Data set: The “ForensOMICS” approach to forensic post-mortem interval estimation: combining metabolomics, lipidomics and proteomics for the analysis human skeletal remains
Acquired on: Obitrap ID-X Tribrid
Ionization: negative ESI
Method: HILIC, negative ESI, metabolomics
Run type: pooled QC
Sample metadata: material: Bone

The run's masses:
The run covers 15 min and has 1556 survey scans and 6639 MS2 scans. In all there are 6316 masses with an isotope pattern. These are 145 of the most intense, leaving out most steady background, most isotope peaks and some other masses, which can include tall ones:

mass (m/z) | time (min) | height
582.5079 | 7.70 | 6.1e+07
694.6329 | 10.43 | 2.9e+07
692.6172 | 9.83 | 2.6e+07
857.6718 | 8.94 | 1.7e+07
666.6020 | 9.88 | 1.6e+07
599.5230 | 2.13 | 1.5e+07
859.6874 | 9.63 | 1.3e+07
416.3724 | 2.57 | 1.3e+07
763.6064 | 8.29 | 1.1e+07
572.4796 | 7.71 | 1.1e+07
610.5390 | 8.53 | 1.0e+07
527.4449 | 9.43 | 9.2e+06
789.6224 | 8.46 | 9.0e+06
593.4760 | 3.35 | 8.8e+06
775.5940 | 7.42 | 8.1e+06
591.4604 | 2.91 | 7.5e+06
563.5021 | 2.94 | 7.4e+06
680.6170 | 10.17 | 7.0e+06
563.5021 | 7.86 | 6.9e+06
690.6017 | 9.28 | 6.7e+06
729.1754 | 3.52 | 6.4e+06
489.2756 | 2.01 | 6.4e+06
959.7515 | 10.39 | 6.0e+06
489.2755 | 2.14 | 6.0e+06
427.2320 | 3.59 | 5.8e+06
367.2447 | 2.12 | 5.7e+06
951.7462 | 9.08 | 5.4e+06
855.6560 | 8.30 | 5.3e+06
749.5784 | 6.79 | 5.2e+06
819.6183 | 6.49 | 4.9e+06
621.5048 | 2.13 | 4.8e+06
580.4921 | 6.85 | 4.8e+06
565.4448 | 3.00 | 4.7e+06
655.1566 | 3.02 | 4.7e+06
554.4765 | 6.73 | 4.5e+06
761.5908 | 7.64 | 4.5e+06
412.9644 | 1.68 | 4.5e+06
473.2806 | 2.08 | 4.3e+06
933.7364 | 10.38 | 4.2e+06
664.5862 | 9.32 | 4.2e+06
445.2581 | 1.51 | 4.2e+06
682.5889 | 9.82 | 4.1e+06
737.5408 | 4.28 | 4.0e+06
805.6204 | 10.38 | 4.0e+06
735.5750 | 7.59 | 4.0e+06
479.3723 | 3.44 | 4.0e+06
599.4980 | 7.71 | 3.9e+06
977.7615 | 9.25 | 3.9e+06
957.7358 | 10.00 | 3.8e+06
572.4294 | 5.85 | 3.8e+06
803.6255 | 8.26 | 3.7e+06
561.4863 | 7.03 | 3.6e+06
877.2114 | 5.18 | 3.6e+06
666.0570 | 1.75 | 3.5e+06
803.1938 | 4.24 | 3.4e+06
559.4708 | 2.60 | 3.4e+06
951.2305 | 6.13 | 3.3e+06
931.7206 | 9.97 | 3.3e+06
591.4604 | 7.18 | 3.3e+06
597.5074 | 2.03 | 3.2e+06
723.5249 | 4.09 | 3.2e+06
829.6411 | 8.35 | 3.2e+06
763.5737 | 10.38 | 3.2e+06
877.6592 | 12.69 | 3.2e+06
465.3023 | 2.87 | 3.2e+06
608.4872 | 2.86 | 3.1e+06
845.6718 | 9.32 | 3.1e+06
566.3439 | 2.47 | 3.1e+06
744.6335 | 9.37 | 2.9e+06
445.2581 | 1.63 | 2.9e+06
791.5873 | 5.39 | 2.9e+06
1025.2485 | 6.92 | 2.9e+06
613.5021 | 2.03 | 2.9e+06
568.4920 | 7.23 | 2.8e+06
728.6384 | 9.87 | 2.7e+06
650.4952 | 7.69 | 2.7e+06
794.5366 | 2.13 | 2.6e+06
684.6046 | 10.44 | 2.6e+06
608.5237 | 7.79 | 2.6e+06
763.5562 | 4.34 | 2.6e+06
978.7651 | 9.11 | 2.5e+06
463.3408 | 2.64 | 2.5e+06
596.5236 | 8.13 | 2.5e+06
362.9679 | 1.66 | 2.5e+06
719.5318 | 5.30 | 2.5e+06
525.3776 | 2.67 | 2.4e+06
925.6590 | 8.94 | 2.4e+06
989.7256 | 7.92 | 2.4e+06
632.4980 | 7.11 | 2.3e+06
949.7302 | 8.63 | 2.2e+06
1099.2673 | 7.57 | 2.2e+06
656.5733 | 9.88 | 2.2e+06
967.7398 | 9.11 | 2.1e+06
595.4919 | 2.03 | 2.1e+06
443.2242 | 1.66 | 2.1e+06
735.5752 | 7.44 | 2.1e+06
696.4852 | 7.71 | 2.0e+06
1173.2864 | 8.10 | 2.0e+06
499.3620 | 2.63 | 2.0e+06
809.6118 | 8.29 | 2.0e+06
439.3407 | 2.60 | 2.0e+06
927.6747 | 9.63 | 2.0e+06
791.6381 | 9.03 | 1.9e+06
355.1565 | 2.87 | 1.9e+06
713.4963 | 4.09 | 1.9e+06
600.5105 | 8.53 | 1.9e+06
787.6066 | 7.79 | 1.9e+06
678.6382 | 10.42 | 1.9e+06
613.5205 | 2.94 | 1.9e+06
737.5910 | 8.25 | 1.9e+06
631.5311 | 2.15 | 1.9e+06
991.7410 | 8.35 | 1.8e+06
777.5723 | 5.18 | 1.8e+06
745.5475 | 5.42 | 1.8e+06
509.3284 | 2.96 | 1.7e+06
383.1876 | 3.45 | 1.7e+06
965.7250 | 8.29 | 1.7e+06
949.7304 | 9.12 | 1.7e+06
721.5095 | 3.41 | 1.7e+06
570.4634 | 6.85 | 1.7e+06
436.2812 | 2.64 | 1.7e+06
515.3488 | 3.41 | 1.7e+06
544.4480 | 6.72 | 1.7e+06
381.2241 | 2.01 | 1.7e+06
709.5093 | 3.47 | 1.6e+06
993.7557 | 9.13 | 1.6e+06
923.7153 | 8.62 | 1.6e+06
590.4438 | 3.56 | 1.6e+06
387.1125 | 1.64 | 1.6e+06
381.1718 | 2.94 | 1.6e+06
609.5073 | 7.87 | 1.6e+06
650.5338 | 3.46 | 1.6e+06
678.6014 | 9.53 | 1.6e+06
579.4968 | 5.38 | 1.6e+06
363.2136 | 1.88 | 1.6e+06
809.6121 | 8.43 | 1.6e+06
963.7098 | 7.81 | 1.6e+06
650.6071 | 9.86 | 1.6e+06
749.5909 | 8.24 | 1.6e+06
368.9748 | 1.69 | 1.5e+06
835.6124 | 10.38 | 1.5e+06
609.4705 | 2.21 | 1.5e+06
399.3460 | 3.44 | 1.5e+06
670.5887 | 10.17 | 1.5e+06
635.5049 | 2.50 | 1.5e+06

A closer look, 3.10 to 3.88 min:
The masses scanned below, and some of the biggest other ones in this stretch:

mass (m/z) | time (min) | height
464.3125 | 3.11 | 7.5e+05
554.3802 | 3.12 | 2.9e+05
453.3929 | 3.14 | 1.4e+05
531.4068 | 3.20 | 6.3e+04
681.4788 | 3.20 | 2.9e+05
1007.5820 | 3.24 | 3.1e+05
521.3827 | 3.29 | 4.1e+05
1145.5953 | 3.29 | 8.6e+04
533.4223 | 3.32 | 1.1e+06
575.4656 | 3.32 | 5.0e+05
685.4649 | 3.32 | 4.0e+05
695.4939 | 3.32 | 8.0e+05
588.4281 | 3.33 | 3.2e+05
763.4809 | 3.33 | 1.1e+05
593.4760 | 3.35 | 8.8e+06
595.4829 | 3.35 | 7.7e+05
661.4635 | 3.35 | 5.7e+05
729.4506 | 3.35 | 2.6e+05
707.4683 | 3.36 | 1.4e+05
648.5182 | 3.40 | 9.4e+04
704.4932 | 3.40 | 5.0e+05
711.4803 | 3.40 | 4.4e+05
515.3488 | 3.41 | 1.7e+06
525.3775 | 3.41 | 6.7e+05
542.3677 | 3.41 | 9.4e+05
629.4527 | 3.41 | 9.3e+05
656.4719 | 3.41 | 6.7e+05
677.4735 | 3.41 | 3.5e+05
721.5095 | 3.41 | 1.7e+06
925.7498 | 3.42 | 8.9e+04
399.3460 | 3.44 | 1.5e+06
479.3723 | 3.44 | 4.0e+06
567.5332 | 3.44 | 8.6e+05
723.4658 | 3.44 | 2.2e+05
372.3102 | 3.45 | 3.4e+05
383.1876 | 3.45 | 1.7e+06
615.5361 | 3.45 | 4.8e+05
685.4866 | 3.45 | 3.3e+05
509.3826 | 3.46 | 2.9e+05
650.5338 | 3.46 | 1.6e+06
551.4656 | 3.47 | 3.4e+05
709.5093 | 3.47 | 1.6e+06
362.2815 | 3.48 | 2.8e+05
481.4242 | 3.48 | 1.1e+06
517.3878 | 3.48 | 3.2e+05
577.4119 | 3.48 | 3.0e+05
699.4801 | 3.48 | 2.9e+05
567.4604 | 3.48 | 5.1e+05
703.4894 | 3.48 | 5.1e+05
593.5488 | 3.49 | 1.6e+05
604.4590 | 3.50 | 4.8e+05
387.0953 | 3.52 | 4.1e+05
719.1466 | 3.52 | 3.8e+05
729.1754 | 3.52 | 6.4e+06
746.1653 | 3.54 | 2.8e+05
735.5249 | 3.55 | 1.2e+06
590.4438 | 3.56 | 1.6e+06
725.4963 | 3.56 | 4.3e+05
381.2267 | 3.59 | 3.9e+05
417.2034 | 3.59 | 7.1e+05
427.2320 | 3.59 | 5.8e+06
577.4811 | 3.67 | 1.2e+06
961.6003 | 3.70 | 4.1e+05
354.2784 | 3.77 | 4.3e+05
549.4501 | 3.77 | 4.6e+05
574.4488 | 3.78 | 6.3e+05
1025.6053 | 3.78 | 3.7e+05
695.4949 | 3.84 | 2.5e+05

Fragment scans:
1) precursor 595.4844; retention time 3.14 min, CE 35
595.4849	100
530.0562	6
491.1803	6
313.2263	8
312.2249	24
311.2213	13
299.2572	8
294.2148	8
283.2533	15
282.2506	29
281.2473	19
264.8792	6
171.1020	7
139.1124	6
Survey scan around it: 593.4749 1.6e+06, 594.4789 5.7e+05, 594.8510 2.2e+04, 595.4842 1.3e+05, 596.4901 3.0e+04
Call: Best ion formula, uncertain: C36H65O6-. The selected precursor is its M+2 isotope peak.

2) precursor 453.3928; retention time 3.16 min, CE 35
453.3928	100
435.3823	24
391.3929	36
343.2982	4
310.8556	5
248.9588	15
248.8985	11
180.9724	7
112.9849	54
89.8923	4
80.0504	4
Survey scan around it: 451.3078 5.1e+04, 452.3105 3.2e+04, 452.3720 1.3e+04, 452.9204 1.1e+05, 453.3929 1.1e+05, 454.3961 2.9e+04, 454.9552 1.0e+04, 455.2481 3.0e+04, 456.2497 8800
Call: C28H53O4-; most likely C28H54O4 as [M-H]-. No structure assigned. The spectrum may be mixed.

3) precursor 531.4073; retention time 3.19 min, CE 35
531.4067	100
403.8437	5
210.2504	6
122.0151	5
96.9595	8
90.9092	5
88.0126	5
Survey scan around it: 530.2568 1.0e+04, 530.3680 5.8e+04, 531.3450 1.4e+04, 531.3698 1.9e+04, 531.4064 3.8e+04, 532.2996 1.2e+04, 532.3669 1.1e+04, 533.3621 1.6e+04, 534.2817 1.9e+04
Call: Best ion formula, uncertain: C30H59O5S-. A better scan would help confirm this.

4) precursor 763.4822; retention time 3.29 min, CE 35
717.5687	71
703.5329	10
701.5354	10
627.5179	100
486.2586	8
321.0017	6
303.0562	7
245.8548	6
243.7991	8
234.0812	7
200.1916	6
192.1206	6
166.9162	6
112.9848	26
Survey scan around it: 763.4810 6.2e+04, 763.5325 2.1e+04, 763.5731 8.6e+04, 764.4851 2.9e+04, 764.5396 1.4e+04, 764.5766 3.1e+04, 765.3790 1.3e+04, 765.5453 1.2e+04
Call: Best ion formula, uncertain: C38H68N4NaO10-. Another ion of the same compound would help confirm this. The spectrum may be mixed.
Peak formulas, by exact mass:
- m/z 486.2586 C24H37N3NaO6-
- m/z 112.9848 C2H2NaO4-

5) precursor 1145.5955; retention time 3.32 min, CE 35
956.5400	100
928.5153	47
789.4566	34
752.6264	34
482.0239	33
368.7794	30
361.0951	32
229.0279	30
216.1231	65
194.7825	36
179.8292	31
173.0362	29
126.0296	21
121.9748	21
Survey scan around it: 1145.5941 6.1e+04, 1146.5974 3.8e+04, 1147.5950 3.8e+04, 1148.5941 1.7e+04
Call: C54H90ClN6O18-; most likely C54H90N6O18 as [M+Cl]-. No structure assigned. A better scan would help confirm this.
Peak formulas, by exact mass:
- m/z 126.0296 C4H4N3O2-
Structure candidates for C54H90N6O18 [M+Cl]-, most likely first:
- valinomycin, CC1OC(=O)C(C(C)C)N=C(O)C(C(C)C)OC(=O)C(C(C)C)N=C(O)C(C)OC(=O)C(C(C)C)N=C(O)C(C(C)C)OC(=O)C(C(C)C)N=C(O)C(C)OC(=O)C(C(C)C)N=C(O)C(C(C)C)OC(=O)C(C(C)C)N=C1O, p=0.31
- CC1NC(=O)C(C(C)C)OC(=O)C(C(C)C)NC(=O)C(C(C)C)OC(=O)C(C)NC(=O)C(C(C)C)OC(=O)C(C(C)C)NC(=O)C(C(C)C)OC(=O)C(C)NC(=O)C(C(C)C)OC(=O)C(C(C)C)NC(=O)C(C(C)C)OC1=O (in silico), p=0.08
- CC1OC(=O)C(C(C)C)NC(=O)C(C(C)C)NC(=O)C(C(C)C)OC(=O)C(C)OC(=O)C(C(C)C)NC(=O)C(C(C)C)OC(=O)C(C(C)C)NC(=O)C(C)OC(=O)C(C(C)C)NC(=O)C(C(C)C)OC(=O)C(C(C)C)NC1=O, p=0.07
- other, p=0.54

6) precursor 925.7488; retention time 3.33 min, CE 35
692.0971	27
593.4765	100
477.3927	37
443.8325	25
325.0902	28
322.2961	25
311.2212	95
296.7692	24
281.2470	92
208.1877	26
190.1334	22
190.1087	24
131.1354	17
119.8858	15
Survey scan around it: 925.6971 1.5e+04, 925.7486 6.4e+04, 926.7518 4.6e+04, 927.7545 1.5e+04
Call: C58H101O8-; most likely C57H100O6 as [M+HCOO]-. No structure assigned.
Peak formulas, by exact mass:
- m/z 593.4765 C36H65O6-
- m/z 477.3927 C30H53O4-
- m/z 325.0902 C15H17O8-
- m/z 311.2212 C18H31O4-
- m/z 281.2470 C18H33O2-

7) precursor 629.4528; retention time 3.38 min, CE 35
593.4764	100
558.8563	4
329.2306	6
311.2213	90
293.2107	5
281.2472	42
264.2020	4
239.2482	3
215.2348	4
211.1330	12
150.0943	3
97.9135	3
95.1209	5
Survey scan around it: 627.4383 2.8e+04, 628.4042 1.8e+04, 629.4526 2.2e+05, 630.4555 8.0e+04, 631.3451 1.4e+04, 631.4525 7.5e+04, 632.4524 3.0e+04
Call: Best ion formula, uncertain: C36H66ClO6-.
Peak formulas, by exact mass:
- m/z 593.4764 C36H65O6- (HCl lost)
- m/z 329.2306 C18H33O5-
- m/z 311.2213 C18H31O4-
- m/z 293.2107 C18H29O3-
- m/z 281.2472 C18H33O2-
- m/z 211.1330 C12H19O3-

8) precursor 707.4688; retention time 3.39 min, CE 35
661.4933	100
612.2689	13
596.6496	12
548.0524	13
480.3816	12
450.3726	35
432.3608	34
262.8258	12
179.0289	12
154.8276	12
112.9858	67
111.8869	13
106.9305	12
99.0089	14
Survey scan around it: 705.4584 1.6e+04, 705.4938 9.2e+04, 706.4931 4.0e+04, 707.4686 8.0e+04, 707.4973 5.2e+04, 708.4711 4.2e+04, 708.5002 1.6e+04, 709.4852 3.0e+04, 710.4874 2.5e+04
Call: Comes out with scan 7, and together they fit one molecule, C36H66O6, as [M+Cl]- there and [M+CF3COO]- here. The ion is then C38H66F3O8-.

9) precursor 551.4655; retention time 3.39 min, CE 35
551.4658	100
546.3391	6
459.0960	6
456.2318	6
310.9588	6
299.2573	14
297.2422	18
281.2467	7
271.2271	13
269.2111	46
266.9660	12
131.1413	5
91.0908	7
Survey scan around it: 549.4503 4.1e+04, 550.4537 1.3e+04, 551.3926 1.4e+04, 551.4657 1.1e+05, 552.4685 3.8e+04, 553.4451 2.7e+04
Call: C34H63O5-; most likely C34H64O5 as [M-H]-. No structure assigned. Likely class: Fatty Acyls.
Peak formulas, by exact mass:
- m/z 551.4658 precursor
- m/z 299.2573 C18H35O3-
- m/z 297.2422 C18H33O3-
- m/z 281.2467 C18H33O2-
- m/z 271.2271 C16H31O3-
- m/z 269.2111 C16H29O3-
Structure candidates for C34H64O5 [M-H]-, most likely first:
- CCCCCCCC(CCCCCCCCCC(=O)O)OC(=O)CCCCCCCC=CCCCCCCO (in silico), p=0.06
- CCCCCCCCCC(CCCCCCCC(=O)O)OC(=O)CCCCCCCC=CCCCCCCO (in silico), p=0.05
- other, p=0.89

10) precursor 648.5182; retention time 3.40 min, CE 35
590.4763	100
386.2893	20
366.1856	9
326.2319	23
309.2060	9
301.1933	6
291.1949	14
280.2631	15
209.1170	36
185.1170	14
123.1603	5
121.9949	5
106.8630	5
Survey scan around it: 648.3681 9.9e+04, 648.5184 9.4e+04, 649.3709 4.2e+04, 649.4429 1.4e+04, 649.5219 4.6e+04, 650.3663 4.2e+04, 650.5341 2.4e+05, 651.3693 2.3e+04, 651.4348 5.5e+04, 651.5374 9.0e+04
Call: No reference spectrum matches. Candidate ion formulas, none certain: C39H70NO6- 0.82. Assuming C39H70NO6-: assigned ions: 590.4763 C36H64NO5-, 386.2893 C21H40NO5-, 326.2319 C18H32NO4-, 309.2060 C18H29O4-, 301.1933 C23H25-, 291.1949 C18H27O3-, 280.2631 C18H34NO-, 209.1170 C12H17O3-, 185.1170 C10H17O3-. The spectrum may be mixed.

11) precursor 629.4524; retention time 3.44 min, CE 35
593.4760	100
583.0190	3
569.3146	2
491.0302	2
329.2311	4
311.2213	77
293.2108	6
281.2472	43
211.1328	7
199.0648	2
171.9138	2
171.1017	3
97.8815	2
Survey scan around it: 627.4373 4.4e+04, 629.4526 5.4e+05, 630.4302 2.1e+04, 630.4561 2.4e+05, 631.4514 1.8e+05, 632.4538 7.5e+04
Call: Best ion formula, uncertain: C36H66ClO6-.
Peak formulas, by exact mass:
- m/z 593.4760 C36H65O6- (HCl lost)
- m/z 329.2311 C18H33O5-
- m/z 311.2213 C18H31O4-
- m/z 293.2108 C18H29O3-
- m/z 281.2472 C18H33O2-
- m/z 211.1328 C12H19O3-

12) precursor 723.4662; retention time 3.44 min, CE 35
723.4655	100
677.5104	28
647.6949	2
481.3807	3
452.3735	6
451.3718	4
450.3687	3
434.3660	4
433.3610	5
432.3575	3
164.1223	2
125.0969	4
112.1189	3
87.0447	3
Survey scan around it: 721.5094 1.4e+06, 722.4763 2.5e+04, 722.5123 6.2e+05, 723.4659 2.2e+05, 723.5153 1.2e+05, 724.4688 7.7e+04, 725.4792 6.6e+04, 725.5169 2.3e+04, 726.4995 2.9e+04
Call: Best ion formula, uncertain: C40H67O11-. A better scan would help confirm this.

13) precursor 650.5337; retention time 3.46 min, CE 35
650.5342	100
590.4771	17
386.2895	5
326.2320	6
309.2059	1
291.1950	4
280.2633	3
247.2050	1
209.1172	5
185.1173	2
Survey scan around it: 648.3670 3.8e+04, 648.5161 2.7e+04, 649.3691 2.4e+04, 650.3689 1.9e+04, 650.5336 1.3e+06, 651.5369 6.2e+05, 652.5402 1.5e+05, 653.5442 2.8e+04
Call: Best ion formula, uncertain: C39H72NO6-.
Peak formulas, by exact mass:
- m/z 650.5342 precursor
- m/z 590.4771 C36H64NO5- (C3H8O lost)
- m/z 386.2895 C21H40NO5-
- m/z 326.2320 C18H32NO4-
- m/z 309.2059 C18H29O4-
- m/z 291.1950 C18H27O3-
- m/z 280.2633 C18H34NO-
- m/z 209.1172 C12H17O3-
- m/z 185.1173 C10H17O3-

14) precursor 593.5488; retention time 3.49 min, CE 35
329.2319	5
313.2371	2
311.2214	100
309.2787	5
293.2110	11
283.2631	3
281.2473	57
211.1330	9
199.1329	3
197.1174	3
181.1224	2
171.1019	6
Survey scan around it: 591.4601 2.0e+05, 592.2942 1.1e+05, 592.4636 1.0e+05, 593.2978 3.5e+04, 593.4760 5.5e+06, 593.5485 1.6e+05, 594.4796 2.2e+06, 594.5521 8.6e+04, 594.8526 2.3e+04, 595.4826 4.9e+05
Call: C38H73O4-; most likely C38H74O4 as [M-H]-. No structure assigned. Likely class: Fatty Acyls. A better scan would help confirm this. The spectrum may be mixed.
Peak formulas, by exact mass:
- m/z 311.2214 C18H31O4-
- m/z 309.2787 C20H37O2-
- m/z 293.2110 C18H29O3-
- m/z 281.2473 C18H33O2-
- m/z 211.1330 C12H19O3-
- m/z 171.1019 C9H15O3-
Structure candidates for C38H74O4 [M-H]-, most likely first:
- 15-octadecanoyloxyicosanoic acid, CCCCCCCCCCCCCCCCCC(=O)OC(CCCCC)CCCCCCCCCCCCCC(=O)O, p=0.07
- 13-octadecanoyloxyicosanoic acid, CCCCCCCCCCCCCCCCCC(=O)OC(CCCCCCC)CCCCCCCCCCCC(=O)O, p=0.05
- 14-octadecanoyloxyicosanoic acid, CCCCCCCCCCCCCCCCCC(=O)OC(CCCCCC)CCCCCCCCCCCCC(=O)O, p=0.05
- 9-octadecanoyloxyicosanoic acid, CCCCCCCCCCCCCCCCCC(=O)OC(CCCCCCCCCCC)CCCCCCCC(=O)O, p=0.04
- 7-octadecanoyloxyicosanoic acid, CCCCCCCCCCCCCCCCCC(=O)OC(CCCCCCCCCCCCC)CCCCCC(=O)O, p=0.04
- other, p=0.75

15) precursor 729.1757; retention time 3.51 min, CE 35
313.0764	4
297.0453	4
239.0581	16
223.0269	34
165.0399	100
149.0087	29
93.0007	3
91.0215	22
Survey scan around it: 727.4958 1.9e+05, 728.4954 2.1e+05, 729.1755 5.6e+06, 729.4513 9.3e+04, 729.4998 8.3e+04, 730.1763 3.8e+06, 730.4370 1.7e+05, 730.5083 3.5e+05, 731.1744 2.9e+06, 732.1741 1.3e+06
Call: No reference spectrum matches. No formula scored well.

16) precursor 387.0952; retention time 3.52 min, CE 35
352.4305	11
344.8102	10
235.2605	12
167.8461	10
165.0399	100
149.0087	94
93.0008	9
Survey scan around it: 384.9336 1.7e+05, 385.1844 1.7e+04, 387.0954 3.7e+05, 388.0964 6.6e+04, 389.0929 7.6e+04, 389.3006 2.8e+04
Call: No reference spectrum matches. Candidate ion formulas, none certain: C13H23O11S- 0.43; C16H19O11- 0.14.

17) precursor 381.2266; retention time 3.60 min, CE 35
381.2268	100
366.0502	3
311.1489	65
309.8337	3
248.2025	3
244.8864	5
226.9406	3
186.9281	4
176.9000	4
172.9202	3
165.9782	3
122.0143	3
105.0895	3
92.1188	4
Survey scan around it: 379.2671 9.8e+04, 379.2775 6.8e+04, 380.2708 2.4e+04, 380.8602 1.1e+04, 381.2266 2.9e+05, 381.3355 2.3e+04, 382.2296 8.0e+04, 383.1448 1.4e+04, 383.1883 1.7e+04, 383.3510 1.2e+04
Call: Best ion formula, uncertain: C21H33O6-. Another ion of the same compound would help confirm this.
Peak formulas, by exact mass:
- m/z 381.2268 precursor
- m/z 311.1489 C16H23O6- (C5H10 lost)

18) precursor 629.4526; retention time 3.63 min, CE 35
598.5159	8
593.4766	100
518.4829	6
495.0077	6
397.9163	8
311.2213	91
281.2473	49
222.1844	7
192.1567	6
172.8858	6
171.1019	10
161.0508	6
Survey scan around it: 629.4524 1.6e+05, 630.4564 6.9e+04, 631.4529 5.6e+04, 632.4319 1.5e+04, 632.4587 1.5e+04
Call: Best ion formula, uncertain: C36H66ClO6-.
Peak formulas, by exact mass:
- m/z 593.4766 C36H65O6- (HCl lost)
- m/z 311.2213 C18H31O4-
- m/z 281.2473 C18H33O2-
- m/z 171.1019 C9H15O3-

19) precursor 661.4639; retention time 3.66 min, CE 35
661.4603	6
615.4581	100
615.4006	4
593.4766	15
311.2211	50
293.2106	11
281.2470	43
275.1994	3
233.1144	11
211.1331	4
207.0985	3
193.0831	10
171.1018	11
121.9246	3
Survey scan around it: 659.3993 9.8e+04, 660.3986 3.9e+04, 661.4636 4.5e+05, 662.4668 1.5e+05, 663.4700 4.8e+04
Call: Best ion formula, uncertain: C37H66NaO8-. Another ion of the same compound would help confirm this.
Peak formulas, by exact mass:
- m/z 661.4603 precursor
- m/z 615.4581 C36H64NaO6- (CH2O2 lost)
- m/z 233.1144 C12H18NaO3-
- m/z 211.1331 C12H19O3-
- m/z 193.0831 C9H14NaO3-
- m/z 171.1018 C9H15O3-

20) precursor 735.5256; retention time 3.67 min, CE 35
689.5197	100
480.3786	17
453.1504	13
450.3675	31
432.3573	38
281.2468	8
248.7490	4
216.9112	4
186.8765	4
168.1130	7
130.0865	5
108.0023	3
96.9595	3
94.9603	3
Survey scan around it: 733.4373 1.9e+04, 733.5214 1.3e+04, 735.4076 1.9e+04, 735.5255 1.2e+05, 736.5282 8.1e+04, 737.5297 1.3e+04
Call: Best ion formula, uncertain: C40H71N4O8-.
Peak formulas, by exact mass:
- m/z 689.5197 C39H69N4O6- (CH2O2 lost)
- m/z 450.3675 C26H48N3O3-
- m/z 432.3573 C26H46N3O2-
- m/z 281.2468 C18H33O2-
- m/z 168.1130 C8H14N3O-
- m/z 130.0865 C6H12NO2-

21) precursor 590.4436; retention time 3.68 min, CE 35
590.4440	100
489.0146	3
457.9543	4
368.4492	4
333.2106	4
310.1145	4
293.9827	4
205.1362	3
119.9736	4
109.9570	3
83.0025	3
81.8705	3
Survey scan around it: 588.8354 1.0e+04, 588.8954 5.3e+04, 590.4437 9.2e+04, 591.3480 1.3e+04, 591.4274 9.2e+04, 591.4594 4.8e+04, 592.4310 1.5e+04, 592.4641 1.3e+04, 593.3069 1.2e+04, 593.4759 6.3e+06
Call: Composition C32H64NO6S-; not identified further. A better scan would help confirm this.

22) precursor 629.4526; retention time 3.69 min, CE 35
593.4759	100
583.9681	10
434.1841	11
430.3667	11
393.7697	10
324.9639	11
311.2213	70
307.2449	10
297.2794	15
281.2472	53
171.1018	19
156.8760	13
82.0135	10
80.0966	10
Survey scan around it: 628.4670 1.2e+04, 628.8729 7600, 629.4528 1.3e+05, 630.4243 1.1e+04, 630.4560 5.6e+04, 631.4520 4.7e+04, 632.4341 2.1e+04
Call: Best ion formula, uncertain: C36H66ClO6-.
Peak formulas, by exact mass:
- m/z 593.4759 C36H65O6- (HCl lost)
- m/z 311.2213 C18H31O4-
- m/z 297.2794 C19H37O2-
- m/z 281.2472 C18H33O2-
- m/z 171.1018 C9H15O3-

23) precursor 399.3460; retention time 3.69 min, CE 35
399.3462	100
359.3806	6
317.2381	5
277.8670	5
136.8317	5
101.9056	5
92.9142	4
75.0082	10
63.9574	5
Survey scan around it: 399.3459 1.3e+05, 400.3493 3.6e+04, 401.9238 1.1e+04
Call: Composition C24H47O4-; not identified further. A better scan would help confirm this.

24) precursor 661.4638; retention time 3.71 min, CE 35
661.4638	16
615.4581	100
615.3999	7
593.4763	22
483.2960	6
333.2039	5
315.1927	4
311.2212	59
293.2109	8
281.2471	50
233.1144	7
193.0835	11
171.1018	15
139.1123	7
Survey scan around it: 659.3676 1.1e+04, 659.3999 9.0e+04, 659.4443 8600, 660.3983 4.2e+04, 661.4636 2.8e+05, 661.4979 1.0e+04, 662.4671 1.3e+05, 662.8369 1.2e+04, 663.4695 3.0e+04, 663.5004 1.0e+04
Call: Best ion formula, uncertain: C37H66NaO8-. Another ion of the same compound would help confirm this.
Peak formulas, by exact mass:
- m/z 661.4638 precursor
- m/z 615.4581 C36H64NaO6- (CH2O2 lost)
- m/z 233.1144 C12H18NaO3-
- m/z 193.0835 C9H14NaO3-
- m/z 171.1018 C9H15O3-
- m/z 139.1123 C9H15O-

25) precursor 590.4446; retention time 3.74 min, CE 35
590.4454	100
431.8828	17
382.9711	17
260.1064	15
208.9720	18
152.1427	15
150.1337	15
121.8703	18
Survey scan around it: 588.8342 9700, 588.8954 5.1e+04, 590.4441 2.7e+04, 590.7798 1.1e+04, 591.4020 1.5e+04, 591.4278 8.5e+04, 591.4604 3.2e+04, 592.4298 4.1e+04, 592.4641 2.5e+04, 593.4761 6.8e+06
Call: Composition C32H64NO6S-; not identified further. A better scan would help confirm this.

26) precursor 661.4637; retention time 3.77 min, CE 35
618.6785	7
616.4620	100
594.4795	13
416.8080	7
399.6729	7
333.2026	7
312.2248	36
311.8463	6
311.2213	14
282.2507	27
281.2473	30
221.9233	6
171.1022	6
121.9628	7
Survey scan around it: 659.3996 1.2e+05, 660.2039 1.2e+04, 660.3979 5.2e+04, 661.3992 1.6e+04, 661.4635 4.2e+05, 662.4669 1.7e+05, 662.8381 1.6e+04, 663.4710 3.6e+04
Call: Best ion formula, uncertain: C37H66NaO8-. Another ion of the same compound would help confirm this.
Peak formulas, by exact mass:
- m/z 171.1022 C9H15O3-

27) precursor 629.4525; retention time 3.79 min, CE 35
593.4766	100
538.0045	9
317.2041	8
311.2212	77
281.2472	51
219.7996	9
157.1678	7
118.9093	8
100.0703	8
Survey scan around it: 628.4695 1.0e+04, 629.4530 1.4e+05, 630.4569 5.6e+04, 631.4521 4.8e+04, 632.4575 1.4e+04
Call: Best ion formula, uncertain: C36H66ClO6-.
Peak formulas, by exact mass:
- m/z 593.4766 C36H65O6- (HCl lost)
- m/z 317.2041 C21H30Cl-
- m/z 311.2212 C18H31O4-
- m/z 281.2472 C18H33O2-

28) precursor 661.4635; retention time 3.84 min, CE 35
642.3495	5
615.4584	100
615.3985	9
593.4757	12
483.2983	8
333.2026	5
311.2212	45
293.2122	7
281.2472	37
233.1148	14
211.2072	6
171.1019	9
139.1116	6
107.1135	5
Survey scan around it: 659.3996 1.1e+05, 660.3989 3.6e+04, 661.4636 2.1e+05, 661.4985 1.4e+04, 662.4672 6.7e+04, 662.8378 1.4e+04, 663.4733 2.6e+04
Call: Best ion formula, uncertain: C37H66NaO8-. Another ion of the same compound would help confirm this.
Peak formulas, by exact mass:
- m/z 615.4584 C36H64NaO6- (CH2O2 lost)
- m/z 483.2983 C26H43O8-
- m/z 293.2122 C18H29O3-
- m/z 233.1148 C12H18NaO3-
- m/z 211.2072 C14H27O-
- m/z 171.1019 C9H15O3-
- m/z 139.1116 C9H15O-

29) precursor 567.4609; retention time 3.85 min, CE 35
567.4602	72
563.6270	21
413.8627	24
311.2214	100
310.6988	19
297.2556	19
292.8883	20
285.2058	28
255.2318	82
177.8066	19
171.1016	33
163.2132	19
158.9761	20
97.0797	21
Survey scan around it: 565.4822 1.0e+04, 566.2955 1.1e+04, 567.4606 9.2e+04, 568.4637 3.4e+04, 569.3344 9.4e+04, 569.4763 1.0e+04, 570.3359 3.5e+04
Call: Best ion formula, uncertain: C34H63O6-.
Peak formulas, by exact mass:
- m/z 567.4602 precursor
- m/z 311.2214 C18H31O4-
- m/z 297.2556 C22H33-
- m/z 285.2058 C16H29O4-
- m/z 255.2318 C16H31O2-
- m/z 171.1016 C9H15O3-

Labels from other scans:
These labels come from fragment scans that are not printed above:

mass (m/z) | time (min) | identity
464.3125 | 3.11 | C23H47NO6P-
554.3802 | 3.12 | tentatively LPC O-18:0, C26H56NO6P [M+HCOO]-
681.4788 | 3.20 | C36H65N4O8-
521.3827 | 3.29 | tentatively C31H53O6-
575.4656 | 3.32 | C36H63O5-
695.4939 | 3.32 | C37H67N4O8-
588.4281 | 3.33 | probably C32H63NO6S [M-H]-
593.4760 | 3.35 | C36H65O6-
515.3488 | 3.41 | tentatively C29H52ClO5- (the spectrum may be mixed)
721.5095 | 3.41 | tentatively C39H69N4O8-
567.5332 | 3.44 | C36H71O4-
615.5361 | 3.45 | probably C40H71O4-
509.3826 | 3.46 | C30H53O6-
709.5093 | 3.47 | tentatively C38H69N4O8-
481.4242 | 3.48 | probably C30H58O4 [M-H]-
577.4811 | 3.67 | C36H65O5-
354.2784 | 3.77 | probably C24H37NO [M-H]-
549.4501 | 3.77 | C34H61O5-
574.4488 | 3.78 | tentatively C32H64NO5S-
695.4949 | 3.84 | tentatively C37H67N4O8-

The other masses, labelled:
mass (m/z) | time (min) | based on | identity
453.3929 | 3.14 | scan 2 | probably C28H54O4 [M-H]- (the spectrum may be mixed)
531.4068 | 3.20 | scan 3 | tentatively C30H59O5S-
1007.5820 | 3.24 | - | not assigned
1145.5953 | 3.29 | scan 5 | probably C54H90N6O18 [M+Cl]-
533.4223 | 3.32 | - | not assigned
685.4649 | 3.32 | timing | probably [M+Cl]- of the molecule that gives 695.4939 (C36H66N4O6)
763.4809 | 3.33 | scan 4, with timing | probably [M+HCOO+HCOONa]- of the molecule that gives 695.4939 (C36H66N4O6)
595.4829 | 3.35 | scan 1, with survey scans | probably an isotope peak of 593.4760
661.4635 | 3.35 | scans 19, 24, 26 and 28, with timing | probably [M-H+HCOONa]- of the molecule that gives 593.4760 (C36H66O6)
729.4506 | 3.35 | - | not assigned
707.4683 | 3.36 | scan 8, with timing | probably [M+CF3COO]- of the molecule that gives 629.4527 (tentatively C36H66O6)
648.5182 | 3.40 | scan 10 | not assigned
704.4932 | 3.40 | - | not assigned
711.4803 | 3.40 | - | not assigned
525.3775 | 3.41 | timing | probably [M+HCOO]- of the molecule that gives 515.3488 (tentatively C29H52O5)
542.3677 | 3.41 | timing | probably [M+NO3]- of the molecule that gives 515.3488 (tentatively C29H52O5)
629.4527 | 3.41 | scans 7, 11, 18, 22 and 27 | tentatively C36H66ClO6-, which with 656.4719 and 707.4683 fits [M+Cl]- of C36H66O6
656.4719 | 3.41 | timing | probably [M+NO3]- of the molecule that gives 629.4527 (tentatively C36H66O6)
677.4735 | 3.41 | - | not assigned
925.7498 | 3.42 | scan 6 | probably C57H100O6 [M+HCOO]-
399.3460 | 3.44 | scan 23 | probably C24H47O4-
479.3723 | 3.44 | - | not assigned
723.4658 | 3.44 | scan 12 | tentatively C40H67O11-
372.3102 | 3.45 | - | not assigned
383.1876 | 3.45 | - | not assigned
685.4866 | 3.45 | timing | probably [M+Na-2H]- of the molecule that gives 709.5093 (tentatively C37H68N4O6)
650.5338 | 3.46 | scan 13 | tentatively C39H72NO6-
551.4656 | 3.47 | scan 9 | probably C34H64O5 [M-H]-
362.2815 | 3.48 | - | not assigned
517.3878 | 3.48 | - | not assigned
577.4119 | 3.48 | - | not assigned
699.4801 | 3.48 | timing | probably [M+Cl]- of the molecule that gives 709.5093 (tentatively C37H68N4O6)
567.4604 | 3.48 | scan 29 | tentatively C34H63O6-
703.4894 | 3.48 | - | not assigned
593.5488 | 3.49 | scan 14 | probably C38H74O4 [M-H]- (the spectrum may be mixed)
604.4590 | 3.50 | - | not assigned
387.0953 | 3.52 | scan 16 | not assigned
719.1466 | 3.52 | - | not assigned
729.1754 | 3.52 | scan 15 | not assigned
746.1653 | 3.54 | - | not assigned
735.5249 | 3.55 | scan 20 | tentatively C40H71N4O8-
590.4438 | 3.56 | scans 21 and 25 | probably C32H64NO6S-
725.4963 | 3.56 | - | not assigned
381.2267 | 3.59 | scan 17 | tentatively C21H33O6-, which with 427.2320 and 417.2034 fits [M-H]- of C21H34O6
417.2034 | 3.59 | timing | probably [M+Cl]- of the molecule that gives 381.2267 (tentatively C21H34O6)
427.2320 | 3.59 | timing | probably [M+HCOO]- of the molecule that gives 381.2267 (tentatively C21H34O6)
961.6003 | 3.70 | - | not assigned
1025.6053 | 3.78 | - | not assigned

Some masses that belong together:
- At 3.32 min, 3 masses probably come from one molecule, C36H66N4O6: 695.4939 [M+HCOO]-, 685.4649 [M+Cl]- and 763.4809 [M+HCOO+HCOONa]-.
- At 3.35 min, 2 masses probably come from one molecule, C36H66O6: 593.4760 [M-H]- and 661.4635 [M-H+HCOONa]-.
- At 3.41 min, 3 masses probably come from one molecule, C36H66O6: 629.4527 [M+Cl]-, 656.4719 [M+NO3]- and 707.4683 [M+CF3COO]-.
- At 3.41 min, 3 masses probably come from one molecule, C29H52O5: 515.3488 [M+Cl]-, 525.3775 [M+HCOO]- and 542.3677 [M+NO3]-.
- At 3.47 min, 3 masses probably come from one molecule, C37H68N4O6: 709.5093 [M+HCOO]-, 699.4801 [M+Cl]- and 685.4866 [M+Na-2H]-.
- At 3.59 min, 3 masses probably come from one molecule, C21H34O6: 381.2267 [M-H]-, 427.2320 [M+HCOO]- and 417.2034 [M+Cl]-.